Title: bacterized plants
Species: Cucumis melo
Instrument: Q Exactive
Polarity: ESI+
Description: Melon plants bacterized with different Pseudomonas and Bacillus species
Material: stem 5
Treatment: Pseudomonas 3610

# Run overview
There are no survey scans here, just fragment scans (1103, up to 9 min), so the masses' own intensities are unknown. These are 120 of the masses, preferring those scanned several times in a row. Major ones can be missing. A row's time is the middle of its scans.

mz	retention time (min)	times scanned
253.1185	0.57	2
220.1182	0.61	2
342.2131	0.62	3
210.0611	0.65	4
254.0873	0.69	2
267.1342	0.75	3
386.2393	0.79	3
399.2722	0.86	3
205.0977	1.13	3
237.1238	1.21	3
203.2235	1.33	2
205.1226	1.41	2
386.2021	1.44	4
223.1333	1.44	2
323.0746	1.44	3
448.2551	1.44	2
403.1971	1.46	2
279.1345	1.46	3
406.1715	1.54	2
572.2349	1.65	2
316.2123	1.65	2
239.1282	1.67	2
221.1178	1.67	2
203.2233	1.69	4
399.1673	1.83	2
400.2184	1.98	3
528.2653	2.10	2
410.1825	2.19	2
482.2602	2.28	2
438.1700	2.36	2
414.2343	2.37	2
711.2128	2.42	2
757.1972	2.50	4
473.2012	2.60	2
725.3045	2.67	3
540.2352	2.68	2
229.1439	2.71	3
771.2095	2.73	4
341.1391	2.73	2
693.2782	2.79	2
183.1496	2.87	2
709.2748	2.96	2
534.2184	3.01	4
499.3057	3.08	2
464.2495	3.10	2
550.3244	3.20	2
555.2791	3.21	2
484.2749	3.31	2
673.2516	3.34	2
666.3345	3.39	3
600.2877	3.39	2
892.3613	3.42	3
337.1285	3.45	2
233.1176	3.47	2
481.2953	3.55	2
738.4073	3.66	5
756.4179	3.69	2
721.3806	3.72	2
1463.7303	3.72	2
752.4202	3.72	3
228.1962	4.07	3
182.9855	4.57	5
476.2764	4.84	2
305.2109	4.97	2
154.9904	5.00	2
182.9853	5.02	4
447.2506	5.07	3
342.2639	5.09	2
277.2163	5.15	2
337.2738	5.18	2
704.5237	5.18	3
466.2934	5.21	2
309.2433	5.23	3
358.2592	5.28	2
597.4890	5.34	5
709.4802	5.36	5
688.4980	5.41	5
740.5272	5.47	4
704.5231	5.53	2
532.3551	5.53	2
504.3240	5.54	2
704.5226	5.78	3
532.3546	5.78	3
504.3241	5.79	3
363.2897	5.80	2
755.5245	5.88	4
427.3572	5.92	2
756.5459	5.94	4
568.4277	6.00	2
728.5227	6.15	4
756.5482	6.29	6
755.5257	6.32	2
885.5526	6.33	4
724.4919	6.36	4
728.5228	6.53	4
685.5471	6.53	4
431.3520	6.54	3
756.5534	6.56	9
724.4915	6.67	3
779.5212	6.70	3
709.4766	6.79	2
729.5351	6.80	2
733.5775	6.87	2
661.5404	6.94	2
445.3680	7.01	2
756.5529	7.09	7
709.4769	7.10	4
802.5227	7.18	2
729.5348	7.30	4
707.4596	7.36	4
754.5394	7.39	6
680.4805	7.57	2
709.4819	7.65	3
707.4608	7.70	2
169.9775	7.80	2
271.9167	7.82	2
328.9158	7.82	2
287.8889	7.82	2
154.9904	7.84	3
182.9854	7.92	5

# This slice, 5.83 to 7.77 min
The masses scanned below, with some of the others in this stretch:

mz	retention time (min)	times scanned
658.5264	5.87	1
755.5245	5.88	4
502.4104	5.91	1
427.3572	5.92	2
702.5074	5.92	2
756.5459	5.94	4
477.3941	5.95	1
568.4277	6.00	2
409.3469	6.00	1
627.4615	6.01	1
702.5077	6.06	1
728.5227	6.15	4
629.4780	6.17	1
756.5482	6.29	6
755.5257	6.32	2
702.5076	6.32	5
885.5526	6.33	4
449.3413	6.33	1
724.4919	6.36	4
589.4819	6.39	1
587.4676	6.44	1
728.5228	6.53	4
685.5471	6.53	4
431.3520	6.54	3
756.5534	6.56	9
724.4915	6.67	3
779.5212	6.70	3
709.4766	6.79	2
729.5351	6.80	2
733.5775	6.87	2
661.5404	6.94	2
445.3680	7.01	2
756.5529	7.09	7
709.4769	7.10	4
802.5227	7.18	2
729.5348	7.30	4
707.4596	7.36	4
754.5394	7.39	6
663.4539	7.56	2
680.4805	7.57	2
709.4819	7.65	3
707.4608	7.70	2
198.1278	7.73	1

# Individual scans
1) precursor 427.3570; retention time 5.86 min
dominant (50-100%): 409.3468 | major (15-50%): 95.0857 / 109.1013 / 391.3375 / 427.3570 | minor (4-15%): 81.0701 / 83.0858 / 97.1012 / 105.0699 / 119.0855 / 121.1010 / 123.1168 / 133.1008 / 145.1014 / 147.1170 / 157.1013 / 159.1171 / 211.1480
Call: The ion is C29H47O2+. Likely class: Steroids and steroid derivatives.
Fragment ions:
  81.0701: C6H9+
  83.0858: C6H11+
  95.0857: C7H11+
  97.1012: C7H13+
  105.0699: C8H9+
  109.1013: C8H13+
  119.0855: C9H11+
  121.1010: C9H13+
  123.1168: C9H15+
  133.1008: C10H13+
  145.1014: C11H13+
  147.1170: C11H15+
  157.1013: C12H13+
  159.1171: C12H15+
  211.1480: C16H19+
  391.3375: C29H43+ (2 H2O lost)
  409.3468: C29H45O+ (H2O lost)
  427.3570: precursor

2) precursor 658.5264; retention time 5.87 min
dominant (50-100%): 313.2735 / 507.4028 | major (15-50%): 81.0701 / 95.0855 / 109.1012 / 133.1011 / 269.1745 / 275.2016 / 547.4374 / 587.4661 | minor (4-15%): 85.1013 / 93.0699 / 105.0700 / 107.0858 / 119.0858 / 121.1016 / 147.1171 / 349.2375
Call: Likely formula C37H68O8 ([M+NH4]+, ion C37H72NO8+).
Fragment ions:
  81.0701: C6H9+
  85.1013: C6H13+
  93.0699: C7H9+
  95.0855: C7H11+
  105.0700: C8H9+
  107.0858: C8H11+
  109.1012: C8H13+
  119.0858: C9H11+
  121.1016: C9H13+
  133.1011: C10H13+
  147.1171: C11H15+
  269.1745: C15H25O4+
  275.2016: C18H27O2+
  313.2735: C19H37O3+
  349.2375: C21H33O4+
  547.4374: C34H59O5+
  587.4661: C37H63O5+

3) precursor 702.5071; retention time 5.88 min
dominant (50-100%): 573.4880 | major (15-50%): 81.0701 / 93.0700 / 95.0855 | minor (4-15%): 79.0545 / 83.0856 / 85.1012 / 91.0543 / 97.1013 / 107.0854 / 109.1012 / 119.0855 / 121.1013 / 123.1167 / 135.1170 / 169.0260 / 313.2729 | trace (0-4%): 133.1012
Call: The ion is C38H73NO8P+. Likely class: Glycerophospholipids.
Fragment ions:
  79.0545: C6H7+
  81.0701: C6H9+
  83.0856: C6H11+
  85.1012: C6H13+
  91.0543: C7H7+
  93.0700: C7H9+
  95.0855: C7H11+
  97.1013: C7H13+
  107.0854: C8H11+
  109.1012: C8H13+
  119.0855: C9H11+
  121.1013: C9H13+
  123.1167: C9H15+
  135.1170: C10H15+
  169.0260: C4H10O5P+
  313.2729: C19H37O3+
  573.4880: C37H65O4+

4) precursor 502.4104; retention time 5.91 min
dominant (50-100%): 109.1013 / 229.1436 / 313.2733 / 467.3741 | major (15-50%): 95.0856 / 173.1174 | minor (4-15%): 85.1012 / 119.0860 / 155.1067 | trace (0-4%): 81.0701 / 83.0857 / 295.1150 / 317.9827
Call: The ion is C28H56NO6+. Likely class: Glycerolipids.
Fragment ions:
  85.1012: C6H13+
  95.0856: C7H11+
  109.1013: C8H13+
  119.0860: C9H11+
  155.1067: C9H15O2+
  173.1174: C9H17O3+
  229.1436: C12H21O4+
  313.2733: C19H37O3+ (C9H19NO3 lost)
  467.3741: C28H51O5+ (H2O + NH3 lost)

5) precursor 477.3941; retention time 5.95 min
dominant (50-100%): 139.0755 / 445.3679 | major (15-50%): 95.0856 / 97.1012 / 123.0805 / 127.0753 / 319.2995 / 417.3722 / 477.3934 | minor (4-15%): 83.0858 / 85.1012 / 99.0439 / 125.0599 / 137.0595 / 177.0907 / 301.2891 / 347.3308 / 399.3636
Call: The ion is C30H53O4+.
Fragment ions:
  83.0858: C6H11+
  85.1012: C6H13+
  95.0856: C7H11+
  97.1012: C7H13+
  99.0439: C5H7O2+
  123.0805: C8H11O+
  125.0599: C7H9O2+
  127.0753: C7H11O2+
  137.0595: C8H9O2+
  139.0755: C8H11O2+
  177.0907: C11H13O2+
  301.2891: C22H37+ (C8H16O4 lost)
  319.2995: C22H39O+ (C8H14O3 lost)
  347.3308: C24H43O+ (C6H10O3 lost)
  399.3636: C28H47O+ (C2H6O3 lost)
  417.3722: C28H49O2+ (C2H4O2 lost)
  445.3679: C29H49O3+ (CH4O lost)
  477.3934: precursor

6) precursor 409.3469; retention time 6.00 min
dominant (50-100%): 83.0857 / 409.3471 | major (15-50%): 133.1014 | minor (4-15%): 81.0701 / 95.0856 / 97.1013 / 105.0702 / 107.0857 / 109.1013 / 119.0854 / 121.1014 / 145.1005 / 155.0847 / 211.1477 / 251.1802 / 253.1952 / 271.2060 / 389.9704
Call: The ion is C29H45O+. Likely class: Steroids and steroid derivatives.
Fragment ions:
  81.0701: C6H9+
  83.0857: C6H11+
  95.0856: C7H11+
  97.1013: C7H13+
  105.0702: C8H9+
  107.0857: C8H11+
  109.1013: C8H13+
  119.0854: C9H11+
  121.1014: C9H13+
  133.1014: C10H13+
  145.1005: C11H13+
  155.0847: C12H11+
  211.1477: C16H19+ (C13H26O lost)
  251.1802: C19H23+ (C10H22O lost)
  253.1952: C19H25+ (C10H20O lost)
  271.2060: C19H27O+ (C10H18 lost)
  409.3471: precursor

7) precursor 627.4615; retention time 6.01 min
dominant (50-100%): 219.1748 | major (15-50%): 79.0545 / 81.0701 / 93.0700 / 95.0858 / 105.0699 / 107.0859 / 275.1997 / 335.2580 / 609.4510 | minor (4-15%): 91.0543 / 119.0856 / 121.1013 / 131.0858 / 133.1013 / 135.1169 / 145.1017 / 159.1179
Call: Tentative composition C39H63O6+.
Fragment ions:
  79.0545: C6H7+
  81.0701: C6H9+
  91.0543: C7H7+
  93.0700: C7H9+
  95.0858: C7H11+
  105.0699: C8H9+
  107.0859: C8H11+
  119.0856: C9H11+
  121.1013: C9H13+
  131.0858: C10H11+
  133.1013: C10H13+
  135.1169: C10H15+
  145.1017: C11H13+
  159.1179: C12H15+
  219.1748: C15H23O+
  275.1997: C18H27O2+
  335.2580: C21H35O3+
  609.4510: C39H61O5+ (H2O lost)

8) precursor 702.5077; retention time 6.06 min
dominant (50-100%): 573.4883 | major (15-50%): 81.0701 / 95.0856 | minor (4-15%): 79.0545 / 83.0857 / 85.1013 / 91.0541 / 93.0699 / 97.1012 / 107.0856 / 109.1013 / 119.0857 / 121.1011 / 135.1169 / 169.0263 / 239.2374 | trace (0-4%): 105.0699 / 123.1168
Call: The ion is C38H73NO8P+. Likely class: Glycerophospholipids.
Fragment ions:
  79.0545: C6H7+
  81.0701: C6H9+
  83.0857: C6H11+
  85.1013: C6H13+
  91.0541: C7H7+
  93.0699: C7H9+
  95.0856: C7H11+
  97.1012: C7H13+
  107.0856: C8H11+
  109.1013: C8H13+
  119.0857: C9H11+
  121.1011: C9H13+
  135.1169: C10H15+
  169.0263: C4H10O5P+
  239.2374: C16H31O+
  573.4883: C37H65O4+

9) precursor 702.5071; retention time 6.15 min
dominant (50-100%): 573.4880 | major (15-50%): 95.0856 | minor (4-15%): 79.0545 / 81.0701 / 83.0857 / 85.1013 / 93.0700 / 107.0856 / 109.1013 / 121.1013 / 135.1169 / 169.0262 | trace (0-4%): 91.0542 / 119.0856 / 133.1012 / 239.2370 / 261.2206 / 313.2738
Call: The ion is C38H73NO8P+. Likely class: Glycerophospholipids.
Fragment ions:
  79.0545: C6H7+
  81.0701: C6H9+
  83.0857: C6H11+
  85.1013: C6H13+
  93.0700: C7H9+
  95.0856: C7H11+
  107.0856: C8H11+
  109.1013: C8H13+
  121.1013: C9H13+
  135.1169: C10H15+
  169.0262: C4H10O5P+
  573.4880: C37H65O4+

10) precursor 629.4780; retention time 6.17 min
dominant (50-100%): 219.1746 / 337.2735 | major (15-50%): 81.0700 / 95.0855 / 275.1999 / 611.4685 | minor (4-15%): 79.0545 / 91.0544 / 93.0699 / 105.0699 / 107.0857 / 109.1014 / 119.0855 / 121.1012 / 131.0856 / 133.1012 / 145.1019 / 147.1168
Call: Tentative composition C39H65O6+. This ion alone may not settle the call.
Fragment ions:
  79.0545: C6H7+
  81.0700: C6H9+
  91.0544: C7H7+
  93.0699: C7H9+
  95.0855: C7H11+
  105.0699: C8H9+
  107.0857: C8H11+
  109.1014: C8H13+
  119.0855: C9H11+
  121.1012: C9H13+
  131.0856: C10H11+
  133.1012: C10H13+
  145.1019: C11H13+
  147.1168: C11H15+
  219.1746: C15H23O+
  275.1999: C18H27O2+
  337.2735: C21H37O3+
  611.4685: C39H63O5+ (H2O lost)

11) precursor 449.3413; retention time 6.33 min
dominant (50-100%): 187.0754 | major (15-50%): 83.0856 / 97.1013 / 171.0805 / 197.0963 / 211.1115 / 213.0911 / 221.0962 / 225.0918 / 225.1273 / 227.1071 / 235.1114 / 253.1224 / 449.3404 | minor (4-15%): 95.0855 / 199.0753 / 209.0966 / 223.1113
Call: Tentative composition C31H45O2+. Likely class: Prenol lipids.
Fragment ions:
  83.0856: C6H11+
  95.0855: C7H11+
  97.1013: C7H13+
  171.0805: C12H11O+
  187.0754: C12H11O2+
  197.0963: C14H13O+
  199.0753: C13H11O2+
  209.0966: C15H13O+
  211.1115: C15H15O+
  213.0911: C14H13O2+
  221.0962: C16H13O+
  223.1113: C16H15O+
  225.0918: C15H13O2+
  225.1273: C16H17O+
  227.1071: C15H15O2+
  235.1114: C17H15O+
  253.1224: C17H17O2+ (C14H28 lost)
  449.3404: precursor

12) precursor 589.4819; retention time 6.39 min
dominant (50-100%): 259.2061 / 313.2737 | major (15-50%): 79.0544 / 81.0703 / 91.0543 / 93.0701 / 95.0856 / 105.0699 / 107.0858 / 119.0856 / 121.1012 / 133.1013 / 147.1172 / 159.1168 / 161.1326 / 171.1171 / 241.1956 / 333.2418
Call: Likely formula C37H64O5 ([M+H]+, ion C37H65O5+). Likely class: Glycerolipids.
Fragment ions:
  79.0544: C6H7+
  81.0703: C6H9+
  91.0543: C7H7+
  93.0701: C7H9+
  95.0856: C7H11+
  105.0699: C8H9+
  107.0858: C8H11+
  119.0856: C9H11+
  121.1012: C9H13+
  133.1013: C10H13+
  147.1172: C11H15+
  159.1168: C12H15+
  161.1326: C12H17+
  171.1171: C13H15+
  241.1956: C18H25+
  259.2061: C18H27O+
  313.2737: C19H37O3+
  333.2418: C21H33O3+

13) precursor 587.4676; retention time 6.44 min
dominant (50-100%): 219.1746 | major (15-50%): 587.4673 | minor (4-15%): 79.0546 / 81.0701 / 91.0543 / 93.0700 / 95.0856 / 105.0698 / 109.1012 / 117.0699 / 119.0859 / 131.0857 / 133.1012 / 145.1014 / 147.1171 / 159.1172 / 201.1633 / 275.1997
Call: Tentative composition C37H63O5+. This ion alone may not settle the call.
Fragment ions:
  79.0546: C6H7+
  81.0701: C6H9+
  91.0543: C7H7+
  93.0700: C7H9+
  95.0856: C7H11+
  105.0698: C8H9+
  109.1012: C8H13+
  117.0699: C9H9+
  119.0859: C9H11+
  131.0857: C10H11+
  133.1012: C10H13+
  145.1014: C11H13+
  147.1171: C11H15+
  159.1172: C12H15+
  201.1633: C15H21+
  219.1746: C15H23O+
  275.1997: C18H27O2+
  587.4673: precursor

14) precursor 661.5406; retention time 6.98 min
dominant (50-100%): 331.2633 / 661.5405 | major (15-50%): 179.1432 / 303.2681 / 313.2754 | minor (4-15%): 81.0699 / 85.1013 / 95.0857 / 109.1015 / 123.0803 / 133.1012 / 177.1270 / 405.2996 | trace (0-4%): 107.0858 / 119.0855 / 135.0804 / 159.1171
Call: Formula only (level 4): C41H72O6, [M+H]+.
Fragment ions:
  81.0699: C6H9+
  85.1013: C6H13+
  95.0857: C7H11+
  109.1015: C8H13+
  123.0803: C8H11O+
  133.1012: C10H13+
  177.1270: C12H17O+
  179.1432: C12H19O+
  303.2681: C21H35O+
  331.2633: C22H35O2+
  405.2996: C25H41O4+
  661.5405: precursor

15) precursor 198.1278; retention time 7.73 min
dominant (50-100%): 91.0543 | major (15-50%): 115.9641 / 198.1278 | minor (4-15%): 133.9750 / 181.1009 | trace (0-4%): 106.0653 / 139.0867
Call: The ion is C14H16N+. Likely class: Benzene and substituted derivatives.
Fragment ions:
  91.0543: C7H7+ (C7H9N lost)
  181.1009: C14H13+ (NH3 lost)
  198.1278: precursor

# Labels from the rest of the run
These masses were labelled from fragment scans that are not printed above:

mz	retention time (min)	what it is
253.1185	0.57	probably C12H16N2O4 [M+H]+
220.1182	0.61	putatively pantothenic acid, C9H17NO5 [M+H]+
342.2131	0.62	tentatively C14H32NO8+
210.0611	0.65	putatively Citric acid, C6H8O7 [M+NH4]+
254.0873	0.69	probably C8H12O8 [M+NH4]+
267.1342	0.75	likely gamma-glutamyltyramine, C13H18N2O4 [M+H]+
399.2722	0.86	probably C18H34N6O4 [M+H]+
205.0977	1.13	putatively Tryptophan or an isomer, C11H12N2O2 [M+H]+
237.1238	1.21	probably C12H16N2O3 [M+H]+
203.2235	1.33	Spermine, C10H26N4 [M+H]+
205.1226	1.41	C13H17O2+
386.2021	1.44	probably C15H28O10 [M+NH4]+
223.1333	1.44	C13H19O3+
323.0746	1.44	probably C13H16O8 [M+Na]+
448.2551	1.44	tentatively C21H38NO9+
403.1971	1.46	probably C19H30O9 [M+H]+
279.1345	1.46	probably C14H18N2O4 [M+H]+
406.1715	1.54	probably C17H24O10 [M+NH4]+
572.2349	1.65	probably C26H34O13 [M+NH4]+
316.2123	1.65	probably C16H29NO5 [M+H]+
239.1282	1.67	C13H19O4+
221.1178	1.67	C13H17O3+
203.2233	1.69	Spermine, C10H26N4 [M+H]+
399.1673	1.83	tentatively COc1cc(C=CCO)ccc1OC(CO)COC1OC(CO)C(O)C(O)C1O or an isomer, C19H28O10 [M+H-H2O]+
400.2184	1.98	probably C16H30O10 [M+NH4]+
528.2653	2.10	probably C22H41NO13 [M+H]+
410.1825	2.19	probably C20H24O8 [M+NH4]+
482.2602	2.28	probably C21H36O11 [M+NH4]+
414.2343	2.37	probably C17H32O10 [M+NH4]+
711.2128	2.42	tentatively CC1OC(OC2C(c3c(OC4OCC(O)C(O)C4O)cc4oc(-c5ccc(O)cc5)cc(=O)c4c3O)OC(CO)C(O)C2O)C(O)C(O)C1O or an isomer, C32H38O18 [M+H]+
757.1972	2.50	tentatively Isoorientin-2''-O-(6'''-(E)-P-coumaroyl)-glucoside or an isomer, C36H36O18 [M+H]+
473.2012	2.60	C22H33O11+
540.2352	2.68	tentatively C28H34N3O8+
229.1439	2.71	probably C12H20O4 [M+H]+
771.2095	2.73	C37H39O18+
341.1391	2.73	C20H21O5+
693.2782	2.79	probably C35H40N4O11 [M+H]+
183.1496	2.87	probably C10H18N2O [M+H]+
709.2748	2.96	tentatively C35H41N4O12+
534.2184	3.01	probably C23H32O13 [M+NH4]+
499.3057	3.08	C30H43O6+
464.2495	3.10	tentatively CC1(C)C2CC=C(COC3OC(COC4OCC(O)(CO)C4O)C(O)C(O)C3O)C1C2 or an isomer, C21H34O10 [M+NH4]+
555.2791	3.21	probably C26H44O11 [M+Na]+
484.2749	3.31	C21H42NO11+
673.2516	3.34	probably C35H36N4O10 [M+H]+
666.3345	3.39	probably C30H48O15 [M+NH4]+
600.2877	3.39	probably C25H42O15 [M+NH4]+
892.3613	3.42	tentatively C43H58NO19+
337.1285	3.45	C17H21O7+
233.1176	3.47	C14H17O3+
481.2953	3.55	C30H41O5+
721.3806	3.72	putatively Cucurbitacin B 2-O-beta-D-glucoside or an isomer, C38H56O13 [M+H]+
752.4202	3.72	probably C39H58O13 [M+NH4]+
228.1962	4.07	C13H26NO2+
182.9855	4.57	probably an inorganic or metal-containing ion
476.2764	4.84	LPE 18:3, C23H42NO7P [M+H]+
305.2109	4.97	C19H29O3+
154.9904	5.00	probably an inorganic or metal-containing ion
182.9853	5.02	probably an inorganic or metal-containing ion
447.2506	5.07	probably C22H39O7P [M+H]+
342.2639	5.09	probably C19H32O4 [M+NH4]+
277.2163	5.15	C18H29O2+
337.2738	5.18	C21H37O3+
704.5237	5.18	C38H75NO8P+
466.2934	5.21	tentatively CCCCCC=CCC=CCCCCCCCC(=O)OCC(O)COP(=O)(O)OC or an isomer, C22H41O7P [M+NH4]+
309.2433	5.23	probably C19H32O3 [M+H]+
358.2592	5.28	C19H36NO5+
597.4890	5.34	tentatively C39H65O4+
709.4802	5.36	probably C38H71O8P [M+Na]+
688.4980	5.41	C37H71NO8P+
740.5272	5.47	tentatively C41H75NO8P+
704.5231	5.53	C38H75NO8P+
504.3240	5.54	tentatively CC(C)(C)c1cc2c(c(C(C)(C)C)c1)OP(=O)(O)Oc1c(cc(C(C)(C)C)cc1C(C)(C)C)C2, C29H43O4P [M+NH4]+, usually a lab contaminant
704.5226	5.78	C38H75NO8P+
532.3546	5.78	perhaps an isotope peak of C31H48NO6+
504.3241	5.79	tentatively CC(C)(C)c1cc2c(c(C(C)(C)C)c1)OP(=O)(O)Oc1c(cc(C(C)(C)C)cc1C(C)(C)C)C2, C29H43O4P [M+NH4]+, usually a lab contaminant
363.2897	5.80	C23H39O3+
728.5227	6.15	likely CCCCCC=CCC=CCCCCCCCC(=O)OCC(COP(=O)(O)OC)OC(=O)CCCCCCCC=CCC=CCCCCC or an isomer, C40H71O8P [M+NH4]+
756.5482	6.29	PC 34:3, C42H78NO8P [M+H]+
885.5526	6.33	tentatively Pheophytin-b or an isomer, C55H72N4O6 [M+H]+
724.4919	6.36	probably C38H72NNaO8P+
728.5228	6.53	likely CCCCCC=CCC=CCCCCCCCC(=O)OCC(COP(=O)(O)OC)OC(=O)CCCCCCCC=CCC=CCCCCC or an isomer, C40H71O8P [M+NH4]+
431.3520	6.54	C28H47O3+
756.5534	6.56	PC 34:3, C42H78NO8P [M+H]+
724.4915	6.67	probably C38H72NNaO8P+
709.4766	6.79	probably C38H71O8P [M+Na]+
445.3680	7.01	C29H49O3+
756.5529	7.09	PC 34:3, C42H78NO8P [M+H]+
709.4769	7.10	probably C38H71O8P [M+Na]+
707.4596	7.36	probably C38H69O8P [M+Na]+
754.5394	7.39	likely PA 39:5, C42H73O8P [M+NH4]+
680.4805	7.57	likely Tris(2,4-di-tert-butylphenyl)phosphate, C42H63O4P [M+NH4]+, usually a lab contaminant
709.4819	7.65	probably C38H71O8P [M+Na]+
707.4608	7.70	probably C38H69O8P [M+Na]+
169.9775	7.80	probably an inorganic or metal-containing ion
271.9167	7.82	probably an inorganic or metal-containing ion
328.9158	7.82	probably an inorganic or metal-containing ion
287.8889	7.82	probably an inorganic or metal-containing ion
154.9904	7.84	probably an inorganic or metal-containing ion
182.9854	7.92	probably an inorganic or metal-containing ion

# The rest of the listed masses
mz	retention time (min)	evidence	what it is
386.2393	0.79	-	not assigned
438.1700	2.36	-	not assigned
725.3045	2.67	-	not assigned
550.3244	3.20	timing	probably [M+NH4]+ of the molecule that gives 555.2791 (C26H44O11)
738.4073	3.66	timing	probably [M+NH4]+ of the molecule that gives 721.3806 (putatively Cucurbitacin B 2-O-beta-D-glucoside or an isomer)
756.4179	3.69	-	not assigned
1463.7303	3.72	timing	probably [2M+Na]+ of the molecule that gives 721.3806 (putatively Cucurbitacin B 2-O-beta-D-glucoside or an isomer)
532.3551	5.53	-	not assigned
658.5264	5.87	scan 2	probably C37H68O8 [M+NH4]+
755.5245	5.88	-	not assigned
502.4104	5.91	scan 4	C28H56NO6+
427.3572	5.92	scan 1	C29H47O2+
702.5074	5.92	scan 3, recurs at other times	C38H73NO8P+ (perhaps background, or a peak's tail)
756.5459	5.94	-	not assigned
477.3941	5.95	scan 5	C30H53O4+
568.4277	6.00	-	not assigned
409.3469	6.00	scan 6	C29H45O+
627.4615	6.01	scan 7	tentatively C39H63O6+
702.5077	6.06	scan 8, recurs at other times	C38H73NO8P+ (perhaps background, or a peak's tail)
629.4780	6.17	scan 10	tentatively C39H65O6+
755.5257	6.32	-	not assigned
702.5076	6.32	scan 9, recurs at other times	C38H73NO8P+ (perhaps background, or a peak's tail)
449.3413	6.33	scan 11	tentatively C31H45O2+
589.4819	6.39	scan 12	probably C37H64O5 [M+H]+
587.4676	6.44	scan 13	tentatively C37H63O5+
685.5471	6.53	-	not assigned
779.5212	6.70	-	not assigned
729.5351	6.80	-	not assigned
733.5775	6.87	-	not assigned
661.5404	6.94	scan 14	probably C41H72O6 [M+H]+
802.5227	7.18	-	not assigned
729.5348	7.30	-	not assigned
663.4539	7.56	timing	probably [M+H]+ of the molecule that gives 680.4805 (likely Tris(2,4-di-tert-butylphenyl)phosphate), usually a lab contaminant
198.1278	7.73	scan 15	C14H16N+

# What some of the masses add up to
- At 3.21 min, 2 masses probably come from one molecule, C26H44O11: 555.2791 [M+Na]+ and 550.3244 [M+NH4]+.
- At 3.72 min, 3 masses probably come from one molecule, putatively Cucurbitacin B 2-O-beta-D-glucoside or an isomer (C38H56O13): 721.3806 [M+H]+, 738.4073 [M+NH4]+ and 1463.7303 [2M+Na]+.
- At 7.57 min, 2 masses probably come from one molecule, likely Tris(2,4-di-tert-butylphenyl)phosphate (C42H63O4P), usually a lab contaminant: 680.4805 [M+NH4]+ and 663.4539 [M+H]+.